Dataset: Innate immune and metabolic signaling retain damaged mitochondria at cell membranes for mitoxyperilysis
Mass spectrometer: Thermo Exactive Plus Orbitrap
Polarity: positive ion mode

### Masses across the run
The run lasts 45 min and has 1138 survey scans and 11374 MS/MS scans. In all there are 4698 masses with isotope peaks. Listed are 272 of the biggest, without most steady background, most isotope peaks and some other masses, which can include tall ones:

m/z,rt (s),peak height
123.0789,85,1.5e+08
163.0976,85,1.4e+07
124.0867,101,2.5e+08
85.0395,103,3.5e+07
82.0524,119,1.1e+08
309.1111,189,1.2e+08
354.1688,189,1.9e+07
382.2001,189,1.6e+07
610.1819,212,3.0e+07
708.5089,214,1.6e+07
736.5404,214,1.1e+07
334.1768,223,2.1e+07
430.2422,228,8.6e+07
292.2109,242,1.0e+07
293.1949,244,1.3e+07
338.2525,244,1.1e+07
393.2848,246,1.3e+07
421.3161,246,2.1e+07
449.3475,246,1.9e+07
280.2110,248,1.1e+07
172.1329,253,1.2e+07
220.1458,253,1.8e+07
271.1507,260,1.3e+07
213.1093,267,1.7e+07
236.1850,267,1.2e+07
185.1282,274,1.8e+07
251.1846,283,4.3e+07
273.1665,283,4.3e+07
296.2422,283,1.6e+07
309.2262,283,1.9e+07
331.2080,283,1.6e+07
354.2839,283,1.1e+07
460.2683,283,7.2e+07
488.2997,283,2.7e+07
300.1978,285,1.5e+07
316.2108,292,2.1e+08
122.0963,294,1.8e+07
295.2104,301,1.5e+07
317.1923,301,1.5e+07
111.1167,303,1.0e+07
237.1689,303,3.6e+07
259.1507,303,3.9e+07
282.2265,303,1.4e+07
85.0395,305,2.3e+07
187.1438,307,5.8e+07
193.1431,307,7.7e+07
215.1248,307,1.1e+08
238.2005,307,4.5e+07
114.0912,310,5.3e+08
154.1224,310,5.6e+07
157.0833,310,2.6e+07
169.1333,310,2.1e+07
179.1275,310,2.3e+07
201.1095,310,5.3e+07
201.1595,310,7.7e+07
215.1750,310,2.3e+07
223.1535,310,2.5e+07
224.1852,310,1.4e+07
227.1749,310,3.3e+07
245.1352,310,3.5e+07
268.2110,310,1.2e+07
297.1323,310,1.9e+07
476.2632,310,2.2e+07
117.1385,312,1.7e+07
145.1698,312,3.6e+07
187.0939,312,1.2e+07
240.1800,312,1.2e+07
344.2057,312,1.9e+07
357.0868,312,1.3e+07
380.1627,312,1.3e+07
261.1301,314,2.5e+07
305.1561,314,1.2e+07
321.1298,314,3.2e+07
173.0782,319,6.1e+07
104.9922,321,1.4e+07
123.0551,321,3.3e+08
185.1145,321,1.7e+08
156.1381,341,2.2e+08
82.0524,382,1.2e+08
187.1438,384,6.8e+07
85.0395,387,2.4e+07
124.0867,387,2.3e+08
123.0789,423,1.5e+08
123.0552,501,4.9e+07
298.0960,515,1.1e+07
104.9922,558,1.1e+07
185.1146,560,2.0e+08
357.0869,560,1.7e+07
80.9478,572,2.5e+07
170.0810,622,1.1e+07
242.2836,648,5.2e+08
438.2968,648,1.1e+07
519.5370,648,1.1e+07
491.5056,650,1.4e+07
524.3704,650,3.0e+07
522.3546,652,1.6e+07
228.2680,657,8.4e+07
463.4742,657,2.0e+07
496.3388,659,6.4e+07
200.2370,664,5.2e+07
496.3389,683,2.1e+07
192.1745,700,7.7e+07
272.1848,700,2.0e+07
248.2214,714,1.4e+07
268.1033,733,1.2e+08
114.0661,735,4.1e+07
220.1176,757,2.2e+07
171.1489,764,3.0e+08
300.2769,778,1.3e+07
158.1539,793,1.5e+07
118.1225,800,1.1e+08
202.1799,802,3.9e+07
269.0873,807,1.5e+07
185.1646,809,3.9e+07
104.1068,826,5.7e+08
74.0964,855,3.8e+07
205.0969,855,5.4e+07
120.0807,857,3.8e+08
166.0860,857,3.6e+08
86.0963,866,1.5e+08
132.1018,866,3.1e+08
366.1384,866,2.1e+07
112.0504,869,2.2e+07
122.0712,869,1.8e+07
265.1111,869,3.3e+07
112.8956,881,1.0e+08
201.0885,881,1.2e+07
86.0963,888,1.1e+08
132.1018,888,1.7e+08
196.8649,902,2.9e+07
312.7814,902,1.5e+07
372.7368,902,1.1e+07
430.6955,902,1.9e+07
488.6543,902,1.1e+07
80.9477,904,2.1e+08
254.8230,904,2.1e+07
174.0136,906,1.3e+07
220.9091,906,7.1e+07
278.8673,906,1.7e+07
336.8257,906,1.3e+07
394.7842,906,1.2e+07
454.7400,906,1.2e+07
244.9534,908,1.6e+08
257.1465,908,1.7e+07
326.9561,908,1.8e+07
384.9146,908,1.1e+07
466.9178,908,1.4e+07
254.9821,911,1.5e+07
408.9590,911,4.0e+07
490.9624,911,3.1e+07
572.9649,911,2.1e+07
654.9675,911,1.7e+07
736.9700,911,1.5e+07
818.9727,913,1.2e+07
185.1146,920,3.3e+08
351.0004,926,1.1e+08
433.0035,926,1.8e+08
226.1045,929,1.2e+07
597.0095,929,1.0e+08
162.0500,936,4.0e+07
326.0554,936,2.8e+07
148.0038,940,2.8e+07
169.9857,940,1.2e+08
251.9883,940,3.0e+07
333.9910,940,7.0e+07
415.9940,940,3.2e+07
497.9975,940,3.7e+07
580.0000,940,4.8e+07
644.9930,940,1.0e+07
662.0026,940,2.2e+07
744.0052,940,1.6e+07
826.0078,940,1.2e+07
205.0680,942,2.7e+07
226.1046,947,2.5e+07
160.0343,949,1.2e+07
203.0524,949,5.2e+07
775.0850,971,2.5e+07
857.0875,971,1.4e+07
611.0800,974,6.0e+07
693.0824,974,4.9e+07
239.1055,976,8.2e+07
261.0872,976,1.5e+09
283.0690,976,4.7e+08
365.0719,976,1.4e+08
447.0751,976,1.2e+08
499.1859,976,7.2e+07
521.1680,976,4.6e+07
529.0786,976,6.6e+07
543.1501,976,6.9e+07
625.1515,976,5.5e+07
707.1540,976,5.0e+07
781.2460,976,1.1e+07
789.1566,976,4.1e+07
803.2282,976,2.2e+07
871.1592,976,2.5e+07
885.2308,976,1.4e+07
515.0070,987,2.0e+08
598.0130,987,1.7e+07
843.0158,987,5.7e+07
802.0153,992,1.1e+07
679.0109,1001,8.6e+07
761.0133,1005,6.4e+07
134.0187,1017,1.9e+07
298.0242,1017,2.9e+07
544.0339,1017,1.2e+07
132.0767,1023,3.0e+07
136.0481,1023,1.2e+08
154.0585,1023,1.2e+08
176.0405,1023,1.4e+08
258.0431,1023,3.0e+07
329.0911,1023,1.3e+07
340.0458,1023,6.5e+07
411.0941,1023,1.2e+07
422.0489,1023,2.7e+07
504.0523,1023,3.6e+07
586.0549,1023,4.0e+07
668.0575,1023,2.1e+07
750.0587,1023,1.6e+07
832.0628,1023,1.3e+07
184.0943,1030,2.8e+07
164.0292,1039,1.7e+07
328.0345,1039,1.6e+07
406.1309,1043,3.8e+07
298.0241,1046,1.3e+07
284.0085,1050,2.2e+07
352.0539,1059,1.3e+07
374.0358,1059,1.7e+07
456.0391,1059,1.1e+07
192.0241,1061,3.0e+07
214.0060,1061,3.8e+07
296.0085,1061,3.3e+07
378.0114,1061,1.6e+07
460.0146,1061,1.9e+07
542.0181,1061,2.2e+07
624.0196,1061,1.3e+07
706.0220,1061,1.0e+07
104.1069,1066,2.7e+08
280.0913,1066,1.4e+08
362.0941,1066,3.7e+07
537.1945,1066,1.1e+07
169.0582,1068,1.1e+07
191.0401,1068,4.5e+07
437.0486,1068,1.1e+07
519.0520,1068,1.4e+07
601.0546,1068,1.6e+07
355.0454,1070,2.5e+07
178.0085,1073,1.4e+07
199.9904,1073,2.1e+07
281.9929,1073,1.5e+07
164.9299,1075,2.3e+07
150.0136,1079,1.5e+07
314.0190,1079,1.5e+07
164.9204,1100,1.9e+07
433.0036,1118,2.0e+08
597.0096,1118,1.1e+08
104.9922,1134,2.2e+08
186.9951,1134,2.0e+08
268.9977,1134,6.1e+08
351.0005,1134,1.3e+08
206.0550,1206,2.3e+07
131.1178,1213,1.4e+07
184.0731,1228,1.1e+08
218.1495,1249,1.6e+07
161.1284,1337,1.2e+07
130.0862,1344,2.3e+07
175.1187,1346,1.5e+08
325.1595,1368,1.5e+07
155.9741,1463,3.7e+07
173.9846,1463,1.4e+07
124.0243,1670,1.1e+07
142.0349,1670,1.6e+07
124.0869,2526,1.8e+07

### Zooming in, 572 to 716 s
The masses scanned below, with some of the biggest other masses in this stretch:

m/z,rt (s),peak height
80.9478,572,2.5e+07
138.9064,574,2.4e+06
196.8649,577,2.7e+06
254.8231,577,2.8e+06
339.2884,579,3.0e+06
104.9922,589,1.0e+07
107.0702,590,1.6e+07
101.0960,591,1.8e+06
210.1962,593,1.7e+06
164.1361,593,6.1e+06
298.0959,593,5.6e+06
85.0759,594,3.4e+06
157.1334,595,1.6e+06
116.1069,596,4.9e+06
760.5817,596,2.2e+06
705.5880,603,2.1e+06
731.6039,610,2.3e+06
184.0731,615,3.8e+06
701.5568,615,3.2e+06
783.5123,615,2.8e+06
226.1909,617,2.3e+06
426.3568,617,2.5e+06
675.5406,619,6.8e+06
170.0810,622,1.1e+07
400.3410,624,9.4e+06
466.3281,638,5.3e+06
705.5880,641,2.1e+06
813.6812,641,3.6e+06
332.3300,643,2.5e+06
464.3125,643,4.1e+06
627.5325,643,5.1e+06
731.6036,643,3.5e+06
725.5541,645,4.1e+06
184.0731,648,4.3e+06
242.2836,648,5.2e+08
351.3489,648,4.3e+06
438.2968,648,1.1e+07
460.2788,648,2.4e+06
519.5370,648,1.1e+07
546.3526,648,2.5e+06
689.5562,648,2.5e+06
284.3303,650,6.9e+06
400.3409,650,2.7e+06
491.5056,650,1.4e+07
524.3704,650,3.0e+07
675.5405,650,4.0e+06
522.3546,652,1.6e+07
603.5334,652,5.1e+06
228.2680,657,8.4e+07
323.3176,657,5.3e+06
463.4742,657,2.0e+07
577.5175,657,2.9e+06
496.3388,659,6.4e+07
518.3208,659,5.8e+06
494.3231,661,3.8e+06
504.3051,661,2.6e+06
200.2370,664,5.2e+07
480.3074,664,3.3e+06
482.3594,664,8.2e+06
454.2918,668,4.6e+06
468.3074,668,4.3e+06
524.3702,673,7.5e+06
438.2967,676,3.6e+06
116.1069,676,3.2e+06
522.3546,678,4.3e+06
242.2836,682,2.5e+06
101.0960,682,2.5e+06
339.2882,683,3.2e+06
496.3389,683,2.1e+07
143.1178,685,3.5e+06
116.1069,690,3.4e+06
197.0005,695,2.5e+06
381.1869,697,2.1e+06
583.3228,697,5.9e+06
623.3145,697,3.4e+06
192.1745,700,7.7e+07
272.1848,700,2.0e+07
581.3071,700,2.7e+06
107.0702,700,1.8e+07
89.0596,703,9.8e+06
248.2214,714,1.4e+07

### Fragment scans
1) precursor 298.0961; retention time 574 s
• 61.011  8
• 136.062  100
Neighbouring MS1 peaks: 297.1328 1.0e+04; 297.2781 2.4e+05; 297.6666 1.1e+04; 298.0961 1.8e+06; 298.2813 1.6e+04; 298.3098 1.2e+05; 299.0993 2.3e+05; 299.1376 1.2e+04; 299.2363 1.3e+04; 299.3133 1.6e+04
C11H15N5O3S, seen as [M+H]+. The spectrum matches 5'-methylthioadenosine, c12ncnc(N)c1ncn2C1OC(CSC)C(O)C1O (MSI level 2). No standard was run, so an isomer is possible.
Assigned peaks: 61.011 = C2H5S+; 136.062 = C5H6N5+ protonated adenine

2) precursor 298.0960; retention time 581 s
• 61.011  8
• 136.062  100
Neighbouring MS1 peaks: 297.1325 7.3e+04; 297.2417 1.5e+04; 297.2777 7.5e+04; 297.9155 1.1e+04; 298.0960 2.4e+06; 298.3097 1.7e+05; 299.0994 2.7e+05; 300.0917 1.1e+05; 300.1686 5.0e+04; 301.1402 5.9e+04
[M+H]+ of 5'-methylthioadenosine (C11H15N5O3S); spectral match. CSCC1OC(n2cnc3c(N)ncnc32)C(O)C1O Regioisomers cannot be ruled out by MS2. Belongs to Nucleosides, nucleotides, and analogues / 5-deoxyribonucleosides.
Assigned peaks: 61.011 = C2H5S+; 136.062 = C5H6N5+ protonated adenine

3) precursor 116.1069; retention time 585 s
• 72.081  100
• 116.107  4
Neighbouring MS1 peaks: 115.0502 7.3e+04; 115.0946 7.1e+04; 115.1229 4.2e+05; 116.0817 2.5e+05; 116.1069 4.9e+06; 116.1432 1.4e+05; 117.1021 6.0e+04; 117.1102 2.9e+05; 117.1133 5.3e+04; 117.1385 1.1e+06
Composition C6H14NO+; not identified further. Confidence 1.00.
Assigned peaks: 72.081 = C4H10N+ (loss of C2H4O); 116.107 = C6H14NO+ (precursor)

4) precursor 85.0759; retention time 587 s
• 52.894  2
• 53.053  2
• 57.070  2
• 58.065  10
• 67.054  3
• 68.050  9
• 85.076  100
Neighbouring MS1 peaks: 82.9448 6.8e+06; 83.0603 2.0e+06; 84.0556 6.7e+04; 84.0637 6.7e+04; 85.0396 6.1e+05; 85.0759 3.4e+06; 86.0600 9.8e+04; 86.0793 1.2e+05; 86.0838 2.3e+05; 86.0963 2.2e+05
Composition C4H9N2+; not identified further. Confidence 1.00.
Assigned peaks: 58.065 = C3H8N+ (loss of HCN); 68.050 = C4H6N+ (loss of NH3); 85.076 = C4H9N2+ (precursor)

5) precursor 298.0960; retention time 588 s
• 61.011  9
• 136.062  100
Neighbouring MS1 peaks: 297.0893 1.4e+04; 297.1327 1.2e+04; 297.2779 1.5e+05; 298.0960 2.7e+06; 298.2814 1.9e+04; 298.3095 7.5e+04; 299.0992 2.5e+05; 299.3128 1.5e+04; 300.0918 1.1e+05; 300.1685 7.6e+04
Level 2: 5'-methylthioadenosine | C11H15N5O3S | [M+H]+ | CSCC1OC(n2cnc3c(N)ncnc32)C(O)C1O. Belongs to 5-deoxyribonucleosides.
Assigned peaks: 61.011 = C2H5S+; 136.062 = C5H6N5+ protonated adenine

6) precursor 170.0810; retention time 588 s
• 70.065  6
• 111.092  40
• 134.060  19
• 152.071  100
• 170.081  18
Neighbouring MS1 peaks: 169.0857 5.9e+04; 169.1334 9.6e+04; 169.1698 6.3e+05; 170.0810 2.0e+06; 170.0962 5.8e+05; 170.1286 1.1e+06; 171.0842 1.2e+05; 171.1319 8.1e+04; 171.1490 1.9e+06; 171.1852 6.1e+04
[M+H]+ of C8H11NO3: pyridoxine, Cc1ncc(CO)c(CO)c1O. Confidence 0.91. Class: Pyridines and derivatives.
Assigned peaks: 70.065 = C4H8N+; 134.060 = C8H8NO+ (loss of 2 H2O); 152.071 = C8H10NO2+ (loss of H2O); 170.081 = C8H12NO3+ (precursor)
Candidates for C8H11NO3 [M+H]+, with the chance of each: pyridoxine, Cc1ncc(CO)c(CO)c1O 0.91; other 0.09

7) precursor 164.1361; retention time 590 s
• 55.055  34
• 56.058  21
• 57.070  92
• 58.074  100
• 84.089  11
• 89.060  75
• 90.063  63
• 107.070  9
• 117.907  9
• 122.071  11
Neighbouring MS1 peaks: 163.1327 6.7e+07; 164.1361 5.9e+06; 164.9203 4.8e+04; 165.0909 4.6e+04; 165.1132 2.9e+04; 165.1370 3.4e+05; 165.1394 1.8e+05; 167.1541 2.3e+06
No confident match or formula.

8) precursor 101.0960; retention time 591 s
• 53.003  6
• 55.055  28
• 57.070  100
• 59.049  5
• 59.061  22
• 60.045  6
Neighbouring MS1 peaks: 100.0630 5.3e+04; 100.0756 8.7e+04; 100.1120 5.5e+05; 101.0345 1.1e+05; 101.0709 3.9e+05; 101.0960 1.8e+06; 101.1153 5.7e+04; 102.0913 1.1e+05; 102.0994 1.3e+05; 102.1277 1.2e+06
Ion C6H13O+, likely [M+H]+ of C6H12O; structure open. Confidence 0.91.
Assigned peaks: 55.055 = C4H7+ (loss of C2H6O); 57.070 = C4H9+ (loss of C2H4O); 59.049 = C3H7O+ (loss of C3H6)
Candidates, with the chance of each: n-Butyl vinyl ether, C=COCCCC as [M+H]+ 0.09; 2-Butoxyethanol, CCCCOCCO as [M+H-H2O]+ 0.04; 1-ethenoxy-2-methylpropane, C=COCC(C)C as [M+H]+ 0.04; 3-methylpentanal, CCC(C)CC=O as [M+H]+ 0.03; 3,3-Dimethylbutyraldehyde, CC(C)(C)CC=O as [M+H]+ 0.03; other 0.77

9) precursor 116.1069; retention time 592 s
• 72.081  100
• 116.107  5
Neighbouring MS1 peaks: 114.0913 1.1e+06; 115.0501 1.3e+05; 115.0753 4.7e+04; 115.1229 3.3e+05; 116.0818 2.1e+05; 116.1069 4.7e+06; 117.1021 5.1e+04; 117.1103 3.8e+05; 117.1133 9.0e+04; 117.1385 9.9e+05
Composition C6H14NO+; not identified further. Confidence 0.99.
Assigned peaks: 72.081 = C4H10N+ (loss of C2H4O); 116.107 = C6H14NO+ (precursor)

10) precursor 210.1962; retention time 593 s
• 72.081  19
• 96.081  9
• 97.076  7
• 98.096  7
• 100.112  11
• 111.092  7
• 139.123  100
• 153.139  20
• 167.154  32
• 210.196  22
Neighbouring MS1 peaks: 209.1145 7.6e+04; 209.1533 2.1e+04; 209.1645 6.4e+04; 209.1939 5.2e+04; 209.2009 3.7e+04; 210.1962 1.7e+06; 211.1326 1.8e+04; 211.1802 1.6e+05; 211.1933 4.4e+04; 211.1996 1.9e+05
Composition C12H24N3+; not identified further. Confidence 0.98.
Assigned peaks: 72.081 = C4H10N+; 96.081 = C6H10N+; 97.076 = C5H9N2+; 98.096 = C6H12N+; 100.112 = C6H14N+; 111.092 = C6H11N2+ (loss of C6H13N); 139.123 = C8H15N2+ (loss of C4H9N); 153.139 = C9H17N2+ (loss of C3H7N); 167.154 = C10H19N2+ (loss of C2H5N); 210.196 = C12H24N3+ (precursor)

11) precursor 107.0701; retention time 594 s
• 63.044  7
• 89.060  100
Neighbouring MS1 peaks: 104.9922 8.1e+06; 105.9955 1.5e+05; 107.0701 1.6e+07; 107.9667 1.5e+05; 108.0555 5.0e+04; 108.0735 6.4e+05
[M+H]+ of C4H10O3; a weak lead is Diethylene glycol, OCCOCCO or something close to it. Confidence 0.52. Class: Organooxygen compounds.
Assigned peaks: 63.044 = C2H7O2+ (loss of C2H4O); 89.060 = C4H9O2+ (loss of H2O)
Candidates for C4H10O3 [M+H]+, with the chance of each: Diethylene glycol, OCCOCCO 0.47; other 0.53

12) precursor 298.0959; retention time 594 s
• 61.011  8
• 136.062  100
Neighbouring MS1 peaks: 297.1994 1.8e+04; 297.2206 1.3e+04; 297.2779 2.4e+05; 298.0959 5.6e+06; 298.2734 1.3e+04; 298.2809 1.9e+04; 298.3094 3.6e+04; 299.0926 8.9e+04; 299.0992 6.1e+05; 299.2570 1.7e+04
[M+H]+ of 5'-methylthioadenosine (C11H15N5O3S); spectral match. c12ncn(C3OC(CSC)C(O)C3O)c1ncnc2N. Class: Nucleosides, nucleotides, and analogues / 5-deoxyribonucleosides.
Assigned peaks: 61.011 = C2H5S+; 136.062 = C5H6N5+ protonated adenine

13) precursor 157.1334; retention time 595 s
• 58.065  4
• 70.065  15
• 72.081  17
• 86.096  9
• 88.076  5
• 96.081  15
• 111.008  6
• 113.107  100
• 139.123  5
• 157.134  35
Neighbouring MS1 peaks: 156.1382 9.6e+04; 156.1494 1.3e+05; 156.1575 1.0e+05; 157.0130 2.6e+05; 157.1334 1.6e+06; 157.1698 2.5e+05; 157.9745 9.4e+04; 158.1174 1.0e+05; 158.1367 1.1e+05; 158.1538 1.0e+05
Ion C8H17N2O+, likely [M+H]+ of C8H16N2O; structure open. Confidence 0.70.
Assigned peaks: 58.065 = C3H8N+ (loss of C5H9NO); 70.065 = C4H8N+ (loss of C4H9NO); 72.081 = C4H10N+ (loss of C4H7NO); 86.096 = C5H12N+ (loss of C3H5NO); 88.076 = C4H10NO+ (loss of C4H7N); 96.081 = C6H10N+ (loss of C2H7NO); 113.107 = C6H13N2+ (loss of C2H4O); 139.123 = C8H15N2+ (loss of H2O); 157.134 = C8H17N2O+ (precursor)

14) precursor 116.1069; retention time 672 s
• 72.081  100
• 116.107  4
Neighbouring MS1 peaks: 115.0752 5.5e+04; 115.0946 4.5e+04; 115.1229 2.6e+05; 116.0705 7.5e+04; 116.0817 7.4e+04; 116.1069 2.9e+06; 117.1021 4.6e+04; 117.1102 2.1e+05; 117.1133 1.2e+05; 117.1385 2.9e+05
Composition C6H14NO+; not identified further. Confidence 1.00.
Assigned peaks: 72.081 = C4H10N+ (loss of C2H4O); 116.107 = C6H14NO+ (precursor)

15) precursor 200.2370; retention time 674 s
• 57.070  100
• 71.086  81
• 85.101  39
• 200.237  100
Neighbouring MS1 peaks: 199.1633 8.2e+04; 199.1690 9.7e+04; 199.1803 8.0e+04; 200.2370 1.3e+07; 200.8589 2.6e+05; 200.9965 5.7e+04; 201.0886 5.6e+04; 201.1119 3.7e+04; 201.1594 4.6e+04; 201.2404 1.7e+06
Composition C13H30N+; not identified further. Confidence 1.00. Class: Organonitrogen compounds.
Assigned peaks: 57.070 = C4H9+; 71.086 = C5H11+; 85.101 = C6H13+; 200.237 = C13H30N+ (precursor)

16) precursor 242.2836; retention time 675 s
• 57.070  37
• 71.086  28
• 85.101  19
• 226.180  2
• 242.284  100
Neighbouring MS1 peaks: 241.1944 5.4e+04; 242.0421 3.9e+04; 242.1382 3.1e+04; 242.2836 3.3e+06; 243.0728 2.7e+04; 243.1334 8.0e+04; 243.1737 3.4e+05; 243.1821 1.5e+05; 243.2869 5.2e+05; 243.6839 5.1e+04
Composition C16H36N+; not identified further. Confidence 1.00. Class: Organonitrogen compounds.
Assigned peaks: 57.070 = C4H9+; 71.086 = C5H11+; 85.101 = C6H13+; 242.284 = C16H36N+ (precursor)

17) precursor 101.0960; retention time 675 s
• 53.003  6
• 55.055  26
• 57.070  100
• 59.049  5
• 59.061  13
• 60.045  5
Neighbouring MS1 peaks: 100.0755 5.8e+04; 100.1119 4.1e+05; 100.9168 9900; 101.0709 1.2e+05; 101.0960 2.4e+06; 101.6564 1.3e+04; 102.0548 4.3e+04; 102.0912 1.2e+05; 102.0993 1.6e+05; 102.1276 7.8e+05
Ion C6H13O+, likely [M+H]+ of C6H12O; structure open. Confidence 0.91.
Assigned peaks: 55.055 = C4H7+ (loss of C2H6O); 57.070 = C4H9+ (loss of C2H4O); 59.049 = C3H7O+ (loss of C3H6)
Candidates, with the chance of each: n-Butyl vinyl ether, C=COCCCC as [M+H]+ 0.09; 2-Butoxyethanol, CCCCOCCO as [M+H-H2O]+ 0.04; 1-ethenoxy-2-methylpropane, C=COCC(C)C as [M+H]+ 0.04; 3-methylpentanal, CCC(C)CC=O as [M+H]+ 0.03; 3,3-Dimethylbutyraldehyde, CC(C)(C)CC=O as [M+H]+ 0.03; other 0.77

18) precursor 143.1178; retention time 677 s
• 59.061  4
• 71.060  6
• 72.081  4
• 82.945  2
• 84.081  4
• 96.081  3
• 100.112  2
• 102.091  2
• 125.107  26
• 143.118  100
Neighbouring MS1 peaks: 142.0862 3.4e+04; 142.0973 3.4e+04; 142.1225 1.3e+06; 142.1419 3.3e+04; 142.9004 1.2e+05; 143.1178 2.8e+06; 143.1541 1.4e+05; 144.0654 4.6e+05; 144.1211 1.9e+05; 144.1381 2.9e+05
Composition C7H15N2O+; not identified further. Confidence 0.92.
Assigned peaks: 59.061 = C2H7N2+ (loss of C5H8O); 71.060 = C3H7N2+ (loss of C4H8O); 72.081 = C4H10N+ (loss of C3H5NO); 84.081 = C5H10N+ (loss of C2H5NO); 96.081 = C6H10N+ (loss of CH5NO); 100.112 = C6H14N+ (loss of HNCO); 102.091 = C5H12NO+ (loss of C2H3N); 125.107 = C7H13N2+ (loss of H2O); 143.118 = C7H15N2O+ (precursor)

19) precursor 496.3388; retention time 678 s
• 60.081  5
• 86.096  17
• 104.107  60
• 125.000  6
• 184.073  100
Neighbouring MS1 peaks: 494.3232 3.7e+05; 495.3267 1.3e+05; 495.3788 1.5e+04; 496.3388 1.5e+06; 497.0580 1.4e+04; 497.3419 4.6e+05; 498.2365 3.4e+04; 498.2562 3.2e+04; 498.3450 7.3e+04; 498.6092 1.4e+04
LPC 16:0, C24H50NO7P, [M+H]+; lysophosphatidylcholine by its class-specific fragments. Branching and the place of the chain on the backbone are not determined.
Assigned peaks: 60.081 = C3H10N+; 86.096 = C5H12N+; 104.107 = C5H14NO+; 125.000 = C2H6O4P+; 184.073 = C5H15NO4P+

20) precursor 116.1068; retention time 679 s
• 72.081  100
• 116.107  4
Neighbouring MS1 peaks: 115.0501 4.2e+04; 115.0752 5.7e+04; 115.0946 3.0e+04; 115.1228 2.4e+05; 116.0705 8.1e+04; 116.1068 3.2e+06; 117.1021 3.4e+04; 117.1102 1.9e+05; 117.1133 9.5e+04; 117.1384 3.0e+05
Composition C6H14NO+; not identified further. Confidence 1.00.
Assigned peaks: 72.081 = C4H10N+ (loss of C2H4O); 116.107 = C6H14NO+ (precursor)

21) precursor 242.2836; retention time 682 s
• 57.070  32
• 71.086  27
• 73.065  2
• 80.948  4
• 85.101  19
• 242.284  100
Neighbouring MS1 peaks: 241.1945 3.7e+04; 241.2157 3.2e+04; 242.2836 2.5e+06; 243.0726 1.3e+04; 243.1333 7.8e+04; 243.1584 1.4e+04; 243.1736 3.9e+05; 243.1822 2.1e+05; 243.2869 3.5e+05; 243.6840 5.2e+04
Composition C16H36N+; not identified further. Confidence 1.00. Class: Organonitrogen compounds.
Assigned peaks: 57.070 = C4H9+; 71.086 = C5H11+; 85.101 = C6H13+; 242.284 = C16H36N+ (precursor)

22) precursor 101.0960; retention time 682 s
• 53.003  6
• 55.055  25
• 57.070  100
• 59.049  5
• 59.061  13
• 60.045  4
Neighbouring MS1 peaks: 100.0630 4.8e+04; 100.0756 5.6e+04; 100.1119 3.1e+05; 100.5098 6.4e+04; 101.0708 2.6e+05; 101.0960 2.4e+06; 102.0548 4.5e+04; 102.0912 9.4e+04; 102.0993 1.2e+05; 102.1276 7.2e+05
Ion C6H13O+, likely [M+H]+ of C6H12O; structure open. Confidence 0.91. Class: Organooxygen compounds.
Assigned peaks: 55.055 = C4H7+ (loss of C2H6O); 57.070 = C4H9+ (loss of C2H4O); 59.049 = C3H7O+ (loss of C3H6)
Candidates, with the chance of each: n-Butyl vinyl ether, C=COCCCC as [M+H]+ 0.09; 2-Butoxyethanol, CCCCOCCO as [M+H-H2O]+ 0.04; 1-ethenoxy-2-methylpropane, C=COCC(C)C as [M+H]+ 0.04; 3-methylpentanal, CCC(C)CC=O as [M+H]+ 0.03; 3,3-Dimethylbutyraldehyde, CC(C)(C)CC=O as [M+H]+ 0.03; other 0.77

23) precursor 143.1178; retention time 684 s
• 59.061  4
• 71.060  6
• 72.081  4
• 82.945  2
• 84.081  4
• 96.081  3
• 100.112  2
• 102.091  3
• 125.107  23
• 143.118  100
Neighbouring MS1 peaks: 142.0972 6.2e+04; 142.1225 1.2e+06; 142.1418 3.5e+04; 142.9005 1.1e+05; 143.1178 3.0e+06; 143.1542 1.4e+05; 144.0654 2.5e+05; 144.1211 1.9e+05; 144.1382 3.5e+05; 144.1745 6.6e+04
Composition C7H15N2O+; not identified further. Confidence 0.92.
Assigned peaks: 59.061 = C2H7N2+ (loss of C5H8O); 71.060 = C3H7N2+ (loss of C4H8O); 72.081 = C4H10N+ (loss of C3H5NO); 84.081 = C5H10N+ (loss of C2H5NO); 96.081 = C6H10N+ (loss of CH5NO); 100.112 = C6H14N+ (loss of HNCO); 102.091 = C5H12NO+ (loss of C2H3N); 125.107 = C7H13N2+ (loss of H2O); 143.118 = C7H15N2O+ (precursor)

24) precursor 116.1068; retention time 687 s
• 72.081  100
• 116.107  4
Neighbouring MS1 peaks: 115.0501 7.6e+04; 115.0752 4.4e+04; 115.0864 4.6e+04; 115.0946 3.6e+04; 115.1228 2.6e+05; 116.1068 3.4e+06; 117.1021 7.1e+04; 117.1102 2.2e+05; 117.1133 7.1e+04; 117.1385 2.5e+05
Composition C6H14NO+; not identified further. Confidence 1.00.
Assigned peaks: 72.081 = C4H10N+ (loss of C2H4O); 116.107 = C6H14NO+ (precursor)

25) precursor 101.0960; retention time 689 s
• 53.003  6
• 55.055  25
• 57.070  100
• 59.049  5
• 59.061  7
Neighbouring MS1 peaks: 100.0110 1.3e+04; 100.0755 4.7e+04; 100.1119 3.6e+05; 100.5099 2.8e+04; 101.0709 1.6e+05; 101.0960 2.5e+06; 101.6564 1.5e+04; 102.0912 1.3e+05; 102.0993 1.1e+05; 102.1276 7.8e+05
Ion C6H13O+, likely [M+H]+ of C6H12O; structure open. Confidence 0.91. Class: Organooxygen compounds.
Assigned peaks: 55.055 = C4H7+ (loss of C2H6O); 57.070 = C4H9+ (loss of C2H4O); 59.049 = C3H7O+ (loss of C3H6)
Candidates, with the chance of each: n-Butyl vinyl ether, C=COCCCC as [M+H]+ 0.09; 2-Butoxyethanol, CCCCOCCO as [M+H-H2O]+ 0.04; 1-ethenoxy-2-methylpropane, C=COCC(C)C as [M+H]+ 0.04; 3-methylpentanal, CCC(C)CC=O as [M+H]+ 0.03; 3,3-Dimethylbutyraldehyde, CC(C)(C)CC=O as [M+H]+ 0.03; other 0.77

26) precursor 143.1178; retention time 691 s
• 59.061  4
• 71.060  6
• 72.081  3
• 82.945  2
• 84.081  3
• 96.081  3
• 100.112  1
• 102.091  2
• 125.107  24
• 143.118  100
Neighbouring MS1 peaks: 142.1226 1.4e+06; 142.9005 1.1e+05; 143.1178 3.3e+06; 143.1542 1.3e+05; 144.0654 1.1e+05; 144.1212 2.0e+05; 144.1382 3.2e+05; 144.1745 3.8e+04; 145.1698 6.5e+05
Composition C7H15N2O+; not identified further. Confidence 0.92.
Assigned peaks: 59.061 = C2H7N2+ (loss of C5H8O); 71.060 = C3H7N2+ (loss of C4H8O); 72.081 = C4H10N+ (loss of C3H5NO); 84.081 = C5H10N+ (loss of C2H5NO); 96.081 = C6H10N+ (loss of CH5NO); 100.112 = C6H14N+ (loss of HNCO); 102.091 = C5H12NO+ (loss of C2H3N); 125.107 = C7H13N2+ (loss of H2O); 143.118 = C7H15N2O+ (precursor)

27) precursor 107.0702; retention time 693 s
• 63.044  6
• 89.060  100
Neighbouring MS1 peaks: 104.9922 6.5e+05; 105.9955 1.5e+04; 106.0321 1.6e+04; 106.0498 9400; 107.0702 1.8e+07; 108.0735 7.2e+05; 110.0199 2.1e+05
Composition C4H11O3+; not identified further. Confidence 0.99.
Assigned peaks: 63.044 = C2H7O2+ (loss of C2H4O); 89.060 = C4H9O2+ (loss of H2O)
Candidates for C4H10O3 [M+H]+, with the chance of each: Diethylene glycol, OCCOCCO 0.11; 1,2,4-Butanetriol, OCCC(O)CO 0.05; other 0.84

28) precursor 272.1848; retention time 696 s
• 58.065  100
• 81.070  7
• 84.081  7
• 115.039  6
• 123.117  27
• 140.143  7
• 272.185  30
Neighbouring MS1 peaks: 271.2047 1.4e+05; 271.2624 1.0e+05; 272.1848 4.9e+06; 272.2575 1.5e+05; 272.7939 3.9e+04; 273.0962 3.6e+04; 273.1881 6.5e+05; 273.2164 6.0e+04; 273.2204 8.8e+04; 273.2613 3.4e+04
Composition C14H26NO4+; not identified further. Confidence 1.00.
Assigned peaks: 58.065 = C3H8N+; 81.070 = C6H9+; 84.081 = C5H10N+; 115.039 = C5H7O3+; 123.117 = C9H15+; 140.143 = C9H18N+; 272.185 = C14H26NO4+ (precursor)

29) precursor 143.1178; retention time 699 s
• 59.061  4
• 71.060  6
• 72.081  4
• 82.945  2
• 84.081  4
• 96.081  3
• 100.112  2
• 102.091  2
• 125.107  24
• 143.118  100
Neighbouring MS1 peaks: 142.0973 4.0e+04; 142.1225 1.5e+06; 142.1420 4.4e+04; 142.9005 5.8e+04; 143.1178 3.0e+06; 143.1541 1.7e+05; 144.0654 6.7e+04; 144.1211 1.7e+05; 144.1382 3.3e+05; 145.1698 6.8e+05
Composition C7H15N2O+; not identified further. Confidence 0.92.
Assigned peaks: 59.061 = C2H7N2+ (loss of C5H8O); 71.060 = C3H7N2+ (loss of C4H8O); 72.081 = C4H10N+ (loss of C3H5NO); 84.081 = C5H10N+ (loss of C2H5NO); 96.081 = C6H10N+ (loss of CH5NO); 100.112 = C6H14N+ (loss of HNCO); 102.091 = C5H12NO+ (loss of C2H3N); 125.107 = C7H13N2+ (loss of H2O); 143.118 = C7H15N2O+ (precursor)

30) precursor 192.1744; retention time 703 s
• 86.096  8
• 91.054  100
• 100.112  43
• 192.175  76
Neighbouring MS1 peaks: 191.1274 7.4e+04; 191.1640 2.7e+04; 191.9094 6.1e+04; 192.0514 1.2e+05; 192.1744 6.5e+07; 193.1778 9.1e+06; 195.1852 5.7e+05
Likely Benzyl-triethylammonium, CC[N+](CC)(CC)Cc1ccccc1 (C13H22N, [M]+). Confidence 0.74. Class: Benzene and substituted derivatives.
Assigned peaks: 86.096 = C5H12N+; 91.054 = C7H7+ benzyl/tropylium; 100.112 = C6H14N+ (loss of C7H8); 192.175 = C13H22N+ (precursor)
Candidates for C13H22N [M]+, with the chance of each: Benzyl-triethylammonium, CC[N+](CC)(CC)Cc1ccccc1 0.74; other 0.26

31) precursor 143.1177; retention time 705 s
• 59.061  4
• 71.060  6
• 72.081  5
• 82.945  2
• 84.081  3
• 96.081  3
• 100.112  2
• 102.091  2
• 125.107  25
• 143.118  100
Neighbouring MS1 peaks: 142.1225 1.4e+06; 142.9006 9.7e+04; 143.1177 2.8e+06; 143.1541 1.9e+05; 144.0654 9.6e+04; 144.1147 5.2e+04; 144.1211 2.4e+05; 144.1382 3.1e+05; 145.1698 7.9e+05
Composition C7H15N2O+; not identified further. Confidence 0.92.
Assigned peaks: 59.061 = C2H7N2+ (loss of C5H8O); 71.060 = C3H7N2+ (loss of C4H8O); 72.081 = C4H10N+ (loss of C3H5NO); 84.081 = C5H10N+ (loss of C2H5NO); 96.081 = C6H10N+ (loss of CH5NO); 100.112 = C6H14N+ (loss of HNCO); 102.091 = C5H12NO+ (loss of C2H3N); 125.107 = C7H13N2+ (loss of H2O); 143.118 = C7H15N2O+ (precursor)

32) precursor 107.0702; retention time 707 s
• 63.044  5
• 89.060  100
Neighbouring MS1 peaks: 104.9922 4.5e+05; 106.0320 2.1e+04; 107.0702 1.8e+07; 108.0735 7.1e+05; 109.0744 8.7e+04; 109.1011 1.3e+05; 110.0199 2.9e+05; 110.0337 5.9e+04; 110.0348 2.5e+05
Ion C4H11O3+, likely [M+H]+ of C4H10O3; structure open. Confidence 0.77.
Assigned peaks: 63.044 = C2H7O2+ (loss of C2H4O); 89.060 = C4H9O2+ (loss of H2O)
Candidates for C4H10O3 [M+H]+, with the chance of each: Diethylene glycol, OCCOCCO 0.41; 1,2,4-Butanetriol, OCCC(O)CO 0.14; 3-methoxypropane-1,2-diol, COCC(O)CO 0.07; 1-Deoxy-threitol, CC(O)C(O)CO 0.07; other 0.31

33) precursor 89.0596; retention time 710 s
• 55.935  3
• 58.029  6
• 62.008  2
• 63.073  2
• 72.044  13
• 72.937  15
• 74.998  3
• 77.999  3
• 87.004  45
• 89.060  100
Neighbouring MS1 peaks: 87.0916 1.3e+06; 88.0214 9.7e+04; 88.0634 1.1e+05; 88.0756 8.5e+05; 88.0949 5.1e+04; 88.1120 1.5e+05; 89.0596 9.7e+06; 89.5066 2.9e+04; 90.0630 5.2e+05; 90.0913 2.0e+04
Best ion formula, uncertain: C4H9O2+. Possibly formed in the source.

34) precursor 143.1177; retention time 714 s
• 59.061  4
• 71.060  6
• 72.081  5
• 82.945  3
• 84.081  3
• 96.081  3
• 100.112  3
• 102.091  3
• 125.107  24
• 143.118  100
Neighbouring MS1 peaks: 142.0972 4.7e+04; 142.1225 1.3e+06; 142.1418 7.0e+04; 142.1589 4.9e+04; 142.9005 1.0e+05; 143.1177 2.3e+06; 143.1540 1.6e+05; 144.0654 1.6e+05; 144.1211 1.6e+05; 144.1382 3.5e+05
Composition C7H15N2O+; not identified further. Confidence 0.92.
Assigned peaks: 59.061 = C2H7N2+ (loss of C5H8O); 71.060 = C3H7N2+ (loss of C4H8O); 72.081 = C4H10N+ (loss of C3H5NO); 84.081 = C5H10N+ (loss of C2H5NO); 96.081 = C6H10N+ (loss of CH5NO); 100.112 = C6H14N+ (loss of HNCO); 102.091 = C5H12NO+ (loss of C2H3N); 125.107 = C7H13N2+ (loss of H2O); 143.118 = C7H15N2O+ (precursor)

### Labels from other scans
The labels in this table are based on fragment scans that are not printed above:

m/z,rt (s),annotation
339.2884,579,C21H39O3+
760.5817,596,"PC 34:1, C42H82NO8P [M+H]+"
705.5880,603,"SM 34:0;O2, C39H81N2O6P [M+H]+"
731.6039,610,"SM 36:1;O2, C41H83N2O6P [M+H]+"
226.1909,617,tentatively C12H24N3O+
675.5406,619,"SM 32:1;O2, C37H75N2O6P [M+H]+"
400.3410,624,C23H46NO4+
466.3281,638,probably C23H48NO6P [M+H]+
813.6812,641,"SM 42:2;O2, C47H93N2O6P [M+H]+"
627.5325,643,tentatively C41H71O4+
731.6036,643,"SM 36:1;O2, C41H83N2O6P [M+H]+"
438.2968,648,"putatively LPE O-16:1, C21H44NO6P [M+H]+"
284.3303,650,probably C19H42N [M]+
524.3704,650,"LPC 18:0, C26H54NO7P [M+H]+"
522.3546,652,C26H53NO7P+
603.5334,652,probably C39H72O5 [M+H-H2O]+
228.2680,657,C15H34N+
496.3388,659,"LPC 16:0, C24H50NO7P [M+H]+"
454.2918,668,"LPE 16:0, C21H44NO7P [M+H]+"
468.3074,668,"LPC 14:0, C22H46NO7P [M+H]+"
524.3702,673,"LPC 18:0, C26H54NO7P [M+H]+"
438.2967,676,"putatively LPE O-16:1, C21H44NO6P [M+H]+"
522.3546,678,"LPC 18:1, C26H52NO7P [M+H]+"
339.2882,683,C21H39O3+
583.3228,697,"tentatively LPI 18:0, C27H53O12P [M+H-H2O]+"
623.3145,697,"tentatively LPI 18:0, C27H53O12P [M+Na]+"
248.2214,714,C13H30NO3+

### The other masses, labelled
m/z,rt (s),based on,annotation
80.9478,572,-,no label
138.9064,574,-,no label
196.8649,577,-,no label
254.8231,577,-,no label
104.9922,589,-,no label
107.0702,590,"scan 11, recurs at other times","tentatively Diethylene glycol or an isomer, C4H10O3 [M+H]+, usually a lab contaminant (perhaps background, or a peak's tail)"
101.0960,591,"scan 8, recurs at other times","probably C6H12O [M+H]+ (perhaps background, or a peak's tail)"
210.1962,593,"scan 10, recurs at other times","C12H24N3+ (perhaps background, or a peak's tail)"
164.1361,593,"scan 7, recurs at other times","no label (perhaps background, or a peak's tail)"
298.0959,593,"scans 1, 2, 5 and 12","putatively 5'-methylthioadenosine, C11H15N5O3S [M+H]+"
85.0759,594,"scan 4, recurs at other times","C4H9N2+ (perhaps background, or a peak's tail)"
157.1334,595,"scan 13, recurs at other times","probably C8H16N2O [M+H]+ (perhaps background, or a peak's tail)"
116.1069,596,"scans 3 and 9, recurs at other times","C6H14NO+ (perhaps background, or a peak's tail)"
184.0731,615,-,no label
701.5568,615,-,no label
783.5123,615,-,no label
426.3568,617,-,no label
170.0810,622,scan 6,"pyridoxine, C8H11NO3 [M+H]+"
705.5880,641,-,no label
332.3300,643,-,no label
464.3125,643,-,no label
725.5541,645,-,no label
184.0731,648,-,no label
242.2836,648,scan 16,C16H36N+
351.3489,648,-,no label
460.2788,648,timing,probably [M+Na]+ of the molecule that gives 438.2968 (putatively LPE O-16:1)
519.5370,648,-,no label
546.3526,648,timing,probably [M+Na]+ of the molecule that gives 524.3704 (LPC 18:0)
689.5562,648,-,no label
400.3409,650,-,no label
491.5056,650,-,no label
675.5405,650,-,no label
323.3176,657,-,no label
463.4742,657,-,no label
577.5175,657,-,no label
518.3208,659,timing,probably [M+Na]+ of the molecule that gives 496.3388 (LPC 16:0)
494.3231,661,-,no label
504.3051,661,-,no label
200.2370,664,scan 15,C13H30N+
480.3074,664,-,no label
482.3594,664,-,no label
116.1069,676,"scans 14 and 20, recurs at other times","C6H14NO+ (perhaps background, or a peak's tail)"
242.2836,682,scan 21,C16H36N+
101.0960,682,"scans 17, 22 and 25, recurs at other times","probably C6H12O [M+H]+ (perhaps background, or a peak's tail)"
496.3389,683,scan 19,"LPC 16:0, C24H50NO7P [M+H]+"
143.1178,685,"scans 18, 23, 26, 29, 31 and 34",C7H15N2O+
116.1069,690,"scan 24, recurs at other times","C6H14NO+ (perhaps background, or a peak's tail)"
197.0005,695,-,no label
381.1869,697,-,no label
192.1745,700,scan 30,"likely Benzyl-triethylammonium, C13H22N [M]+, usually a lab contaminant"
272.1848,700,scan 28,C14H26NO4+
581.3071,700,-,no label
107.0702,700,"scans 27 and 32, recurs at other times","probably C4H10O3 [M+H]+ (perhaps background, or a peak's tail)"
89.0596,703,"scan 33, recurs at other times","tentatively C4H9O2+ (perhaps background, or a peak's tail)"

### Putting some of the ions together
- At 648 s, 2 masses probably come from one molecule, putatively LPE O-16:1 (C21H44NO6P): 438.2968 [M+H]+ and 460.2788 [M+Na]+.
- At 650 s, 2 masses probably come from one molecule, LPC 18:0 (C26H54NO7P): 524.3704 [M+H]+ and 546.3526 [M+Na]+.
- At 659 s, 2 masses probably come from one molecule, LPC 16:0 (C24H50NO7P): 496.3388 [M+H]+ and 518.3208 [M+Na]+.